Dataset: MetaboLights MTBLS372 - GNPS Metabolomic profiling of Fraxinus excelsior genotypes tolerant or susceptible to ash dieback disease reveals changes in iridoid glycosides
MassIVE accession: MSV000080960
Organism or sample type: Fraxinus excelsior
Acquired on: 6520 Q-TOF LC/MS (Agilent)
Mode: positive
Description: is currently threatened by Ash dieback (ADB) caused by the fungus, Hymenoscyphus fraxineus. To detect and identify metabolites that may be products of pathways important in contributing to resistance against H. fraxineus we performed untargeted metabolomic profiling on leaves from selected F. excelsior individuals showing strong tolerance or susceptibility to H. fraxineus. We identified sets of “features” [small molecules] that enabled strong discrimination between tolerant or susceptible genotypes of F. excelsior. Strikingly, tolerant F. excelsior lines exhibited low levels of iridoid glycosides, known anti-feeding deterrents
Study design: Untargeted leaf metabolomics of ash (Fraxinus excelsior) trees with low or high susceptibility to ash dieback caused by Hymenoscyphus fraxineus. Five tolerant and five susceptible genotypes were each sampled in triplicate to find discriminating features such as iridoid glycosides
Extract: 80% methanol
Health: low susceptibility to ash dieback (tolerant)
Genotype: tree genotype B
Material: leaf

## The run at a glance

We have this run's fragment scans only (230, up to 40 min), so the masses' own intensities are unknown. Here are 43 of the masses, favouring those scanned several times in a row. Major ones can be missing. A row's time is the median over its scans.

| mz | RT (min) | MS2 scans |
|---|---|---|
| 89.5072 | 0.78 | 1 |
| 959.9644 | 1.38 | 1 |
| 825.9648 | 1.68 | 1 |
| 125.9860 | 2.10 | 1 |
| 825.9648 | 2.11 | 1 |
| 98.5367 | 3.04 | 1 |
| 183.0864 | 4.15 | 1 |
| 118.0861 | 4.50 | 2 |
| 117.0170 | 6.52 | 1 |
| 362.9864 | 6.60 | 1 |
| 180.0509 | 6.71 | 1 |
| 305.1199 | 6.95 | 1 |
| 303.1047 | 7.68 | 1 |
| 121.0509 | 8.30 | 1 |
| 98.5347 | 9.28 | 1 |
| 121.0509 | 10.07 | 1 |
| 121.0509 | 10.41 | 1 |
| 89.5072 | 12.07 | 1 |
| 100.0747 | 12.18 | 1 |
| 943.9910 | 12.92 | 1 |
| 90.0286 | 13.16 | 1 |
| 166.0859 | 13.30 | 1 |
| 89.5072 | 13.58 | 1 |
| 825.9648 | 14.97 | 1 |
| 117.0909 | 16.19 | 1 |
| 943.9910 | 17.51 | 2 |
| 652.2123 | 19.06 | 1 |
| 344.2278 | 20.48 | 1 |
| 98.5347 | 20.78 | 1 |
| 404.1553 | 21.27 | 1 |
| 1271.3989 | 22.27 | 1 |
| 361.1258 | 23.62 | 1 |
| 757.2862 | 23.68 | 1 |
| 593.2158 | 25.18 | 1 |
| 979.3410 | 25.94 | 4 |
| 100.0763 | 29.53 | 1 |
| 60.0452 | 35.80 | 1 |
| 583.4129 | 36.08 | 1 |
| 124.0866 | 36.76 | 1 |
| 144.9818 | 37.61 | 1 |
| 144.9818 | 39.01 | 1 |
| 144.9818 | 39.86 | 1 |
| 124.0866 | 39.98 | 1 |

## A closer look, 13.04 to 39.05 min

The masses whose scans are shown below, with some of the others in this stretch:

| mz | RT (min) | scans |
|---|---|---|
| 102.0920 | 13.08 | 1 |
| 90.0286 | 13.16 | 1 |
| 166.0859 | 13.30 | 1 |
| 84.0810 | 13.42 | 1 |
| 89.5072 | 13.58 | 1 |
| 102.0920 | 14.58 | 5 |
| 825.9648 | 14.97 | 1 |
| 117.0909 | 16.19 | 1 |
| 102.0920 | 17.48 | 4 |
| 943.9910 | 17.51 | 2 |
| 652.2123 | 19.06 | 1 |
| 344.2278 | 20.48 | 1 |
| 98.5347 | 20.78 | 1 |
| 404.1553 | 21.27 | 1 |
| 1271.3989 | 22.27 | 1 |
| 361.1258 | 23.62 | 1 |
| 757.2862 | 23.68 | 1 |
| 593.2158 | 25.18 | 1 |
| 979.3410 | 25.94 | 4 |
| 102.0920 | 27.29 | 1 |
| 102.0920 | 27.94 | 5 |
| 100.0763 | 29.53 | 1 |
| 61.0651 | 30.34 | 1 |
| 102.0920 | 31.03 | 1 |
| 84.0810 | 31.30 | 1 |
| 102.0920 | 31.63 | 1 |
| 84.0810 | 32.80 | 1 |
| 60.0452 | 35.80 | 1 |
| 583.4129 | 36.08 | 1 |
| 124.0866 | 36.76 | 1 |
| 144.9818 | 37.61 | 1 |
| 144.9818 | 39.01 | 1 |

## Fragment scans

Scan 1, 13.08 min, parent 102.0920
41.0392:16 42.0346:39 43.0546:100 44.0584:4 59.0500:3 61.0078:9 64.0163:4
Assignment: Best ion formula, uncertain: C5H12NO+.
Assigned peaks: 41.0392 C3H5+ (C2H7NO lost); 42.0346 C2H4N+ (C3H8O lost); 43.0546 C3H7+ (C2H5NO lost)

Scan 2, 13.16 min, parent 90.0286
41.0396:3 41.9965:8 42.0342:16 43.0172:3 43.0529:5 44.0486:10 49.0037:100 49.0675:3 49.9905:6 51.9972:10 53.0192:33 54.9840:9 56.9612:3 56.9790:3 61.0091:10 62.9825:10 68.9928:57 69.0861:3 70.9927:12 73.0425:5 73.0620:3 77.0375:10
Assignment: No confident match or formula.

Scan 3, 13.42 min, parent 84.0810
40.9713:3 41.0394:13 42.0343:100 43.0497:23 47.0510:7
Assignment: Likely formula C5H9N ([M+H]+, ion C5H10N+). Likely class: Organonitrogen compounds.
Assigned peaks: 41.0394 C3H5+ (C2H5N lost); 42.0343 C2H4N+ (C3H6 lost)
Structure candidates for C5H9N [M+H]+, most likely first: Isovaleronitrile, CC(C)CC#N 20%; something else 80%

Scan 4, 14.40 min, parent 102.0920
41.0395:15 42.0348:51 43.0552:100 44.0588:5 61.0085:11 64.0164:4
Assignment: Best ion formula, uncertain: C5H12NO+.
Assigned peaks: 41.0395 C3H5+ (C2H7NO lost); 42.0348 C2H4N+ (C3H8O lost); 43.0552 C3H7+ (C2H5NO lost)

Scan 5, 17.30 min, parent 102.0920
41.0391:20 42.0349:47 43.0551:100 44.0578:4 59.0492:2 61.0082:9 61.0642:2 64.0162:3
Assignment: Best ion formula, uncertain: C5H12NO+.
Assigned peaks: 41.0391 C3H5+ (C2H7NO lost); 43.0551 C3H7+ (C2H5NO lost)

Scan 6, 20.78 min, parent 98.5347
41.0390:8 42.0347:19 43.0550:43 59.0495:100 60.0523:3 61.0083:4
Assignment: Not annotated.

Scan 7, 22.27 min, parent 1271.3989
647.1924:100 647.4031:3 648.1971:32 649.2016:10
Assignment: Composition C58H72NaO30+; not identified further. Some main peaks are unassigned, so the spectrum may be mixed.

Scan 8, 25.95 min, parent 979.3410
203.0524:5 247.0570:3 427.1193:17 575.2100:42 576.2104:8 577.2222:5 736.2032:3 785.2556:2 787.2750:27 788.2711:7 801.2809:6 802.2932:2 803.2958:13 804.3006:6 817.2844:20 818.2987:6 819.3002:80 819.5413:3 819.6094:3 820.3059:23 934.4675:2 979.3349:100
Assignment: Best ion formula, uncertain: C44H60NaO23+.
Assigned peaks: 203.0524 C6H12NaO6+; 817.2844 C38H50NaO18+; 979.3349 precursor

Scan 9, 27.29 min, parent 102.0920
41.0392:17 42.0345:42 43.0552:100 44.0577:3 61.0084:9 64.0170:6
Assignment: Best ion formula, uncertain: C5H12NO+.
Assigned peaks: 41.0392 C3H5+ (C2H7NO lost); 42.0345 C2H4N+ (C3H8O lost); 43.0552 C3H7+ (C2H5NO lost)

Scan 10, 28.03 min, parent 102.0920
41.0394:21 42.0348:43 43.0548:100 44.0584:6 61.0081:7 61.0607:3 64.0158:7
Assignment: Best ion formula, uncertain: C5H12NO+.
Assigned peaks: 41.0394 C3H5+ (C2H7NO lost); 42.0348 C2H4N+ (C3H8O lost); 43.0548 C3H7+ (C2H5NO lost)

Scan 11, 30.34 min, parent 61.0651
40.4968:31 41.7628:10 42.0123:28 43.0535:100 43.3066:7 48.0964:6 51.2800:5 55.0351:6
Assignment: Best ion formula, uncertain: C3H9O+.
Assigned peaks: 43.0535 C3H7+ (H2O lost)
Structure candidates for C3H8O [M+H]+, most likely first: Methoxyethane, CCOC 28%; something else 72%

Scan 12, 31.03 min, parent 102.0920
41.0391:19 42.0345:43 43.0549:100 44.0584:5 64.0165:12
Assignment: Best ion formula, uncertain: C5H12NO+.
Assigned peaks: 41.0391 C3H5+ (C2H7NO lost); 42.0345 C2H4N+ (C3H8O lost); 43.0549 C3H7+ (C2H5NO lost)

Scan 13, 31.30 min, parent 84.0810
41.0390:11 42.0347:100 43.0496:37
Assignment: Likely formula C5H9N ([M+H]+, ion C5H10N+). Likely class: Organonitrogen compounds.
Assigned peaks: 41.0390 C3H5+ (C2H5N lost); 42.0347 C2H4N+ (C3H6 lost)
Structure candidates for C5H9N [M+H]+, most likely first: Isovaleronitrile, CC(C)CC#N 15%; something else 85%

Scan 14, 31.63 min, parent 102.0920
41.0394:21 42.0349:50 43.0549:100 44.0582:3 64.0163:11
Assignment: Best ion formula, uncertain: C5H12NO+.
Assigned peaks: 41.0394 C3H5+ (C2H7NO lost); 43.0549 C3H7+ (C2H5NO lost)

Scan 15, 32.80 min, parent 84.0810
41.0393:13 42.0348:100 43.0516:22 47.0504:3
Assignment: Likely formula C5H9N ([M+H]+, ion C5H10N+). Likely class: Organonitrogen compounds.
Assigned peaks: 41.0393 C3H5+ (C2H5N lost); 42.0348 C2H4N+ (C3H6 lost)
Structure candidates for C5H9N [M+H]+, most likely first: Isovaleronitrile, CC(C)CC#N 16%; something else 84%

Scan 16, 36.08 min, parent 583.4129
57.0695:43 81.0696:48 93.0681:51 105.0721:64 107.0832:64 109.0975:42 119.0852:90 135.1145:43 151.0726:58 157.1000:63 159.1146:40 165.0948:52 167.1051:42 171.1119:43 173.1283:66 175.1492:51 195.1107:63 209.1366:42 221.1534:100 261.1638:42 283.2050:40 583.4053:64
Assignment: Small ions: 157.1000 C12H13+, 119.0852 C9H11+, 81.0696 C6H9+, 57.0695 C4H9+.

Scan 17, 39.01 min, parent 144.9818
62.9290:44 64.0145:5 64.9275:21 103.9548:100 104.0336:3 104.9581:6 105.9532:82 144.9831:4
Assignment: Reads as inorganic or metal-containing ion.

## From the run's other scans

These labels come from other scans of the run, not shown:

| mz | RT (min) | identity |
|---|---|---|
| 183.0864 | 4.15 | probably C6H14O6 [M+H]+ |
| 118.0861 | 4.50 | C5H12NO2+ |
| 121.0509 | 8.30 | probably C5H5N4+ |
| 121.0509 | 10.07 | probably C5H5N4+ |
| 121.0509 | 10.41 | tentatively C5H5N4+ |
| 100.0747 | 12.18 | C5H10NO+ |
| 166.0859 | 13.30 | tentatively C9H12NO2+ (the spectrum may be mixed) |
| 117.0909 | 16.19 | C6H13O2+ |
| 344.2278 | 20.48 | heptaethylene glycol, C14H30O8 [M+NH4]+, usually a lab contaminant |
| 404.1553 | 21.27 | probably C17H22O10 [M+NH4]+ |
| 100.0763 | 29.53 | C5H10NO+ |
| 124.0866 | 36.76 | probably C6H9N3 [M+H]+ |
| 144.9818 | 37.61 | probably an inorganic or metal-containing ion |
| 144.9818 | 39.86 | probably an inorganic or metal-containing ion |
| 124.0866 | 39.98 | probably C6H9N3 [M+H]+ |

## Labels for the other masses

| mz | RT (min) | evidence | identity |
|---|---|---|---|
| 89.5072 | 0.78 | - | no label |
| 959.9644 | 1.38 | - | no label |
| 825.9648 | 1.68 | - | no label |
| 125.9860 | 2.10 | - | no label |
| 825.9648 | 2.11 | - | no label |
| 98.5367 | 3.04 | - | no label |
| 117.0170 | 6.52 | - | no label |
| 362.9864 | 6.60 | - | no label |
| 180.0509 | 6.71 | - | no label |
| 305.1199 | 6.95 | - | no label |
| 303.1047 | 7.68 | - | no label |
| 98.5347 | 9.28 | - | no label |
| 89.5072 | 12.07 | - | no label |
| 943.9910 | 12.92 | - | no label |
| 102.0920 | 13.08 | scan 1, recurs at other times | tentatively C5H12NO+ (perhaps background, or a peak's tail) |
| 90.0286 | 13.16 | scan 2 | no label |
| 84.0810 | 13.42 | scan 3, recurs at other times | probably C5H9N [M+H]+ (perhaps background, or a peak's tail) |
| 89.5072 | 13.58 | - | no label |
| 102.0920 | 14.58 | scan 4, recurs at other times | tentatively C5H12NO+ (perhaps background, or a peak's tail) |
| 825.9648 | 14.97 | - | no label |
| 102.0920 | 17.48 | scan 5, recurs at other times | tentatively C5H12NO+ (perhaps background, or a peak's tail) |
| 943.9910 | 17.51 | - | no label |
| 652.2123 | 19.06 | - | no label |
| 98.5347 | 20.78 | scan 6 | no label |
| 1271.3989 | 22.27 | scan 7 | probably C58H72NaO30+ (the spectrum may be mixed) |
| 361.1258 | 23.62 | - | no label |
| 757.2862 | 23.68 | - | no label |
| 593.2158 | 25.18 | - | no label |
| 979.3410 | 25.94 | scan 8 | tentatively C44H60NaO23+ |
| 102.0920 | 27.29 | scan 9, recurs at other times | tentatively C5H12NO+ (perhaps background, or a peak's tail) |
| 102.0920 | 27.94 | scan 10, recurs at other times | tentatively C5H12NO+ (perhaps background, or a peak's tail) |
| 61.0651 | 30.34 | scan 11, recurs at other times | tentatively C3H9O+ (perhaps background, or a peak's tail) |
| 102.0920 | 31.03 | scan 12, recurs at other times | tentatively C5H12NO+ (perhaps background, or a peak's tail) |
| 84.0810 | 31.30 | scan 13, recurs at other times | probably C5H9N [M+H]+ (perhaps background, or a peak's tail) |
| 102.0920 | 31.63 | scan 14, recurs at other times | tentatively C5H12NO+ (perhaps background, or a peak's tail) |
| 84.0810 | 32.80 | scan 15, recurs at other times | probably C5H9N [M+H]+ (perhaps background, or a peak's tail) |
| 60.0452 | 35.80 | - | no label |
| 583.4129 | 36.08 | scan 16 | no label |
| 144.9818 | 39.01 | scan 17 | probably an inorganic or metal-containing ion |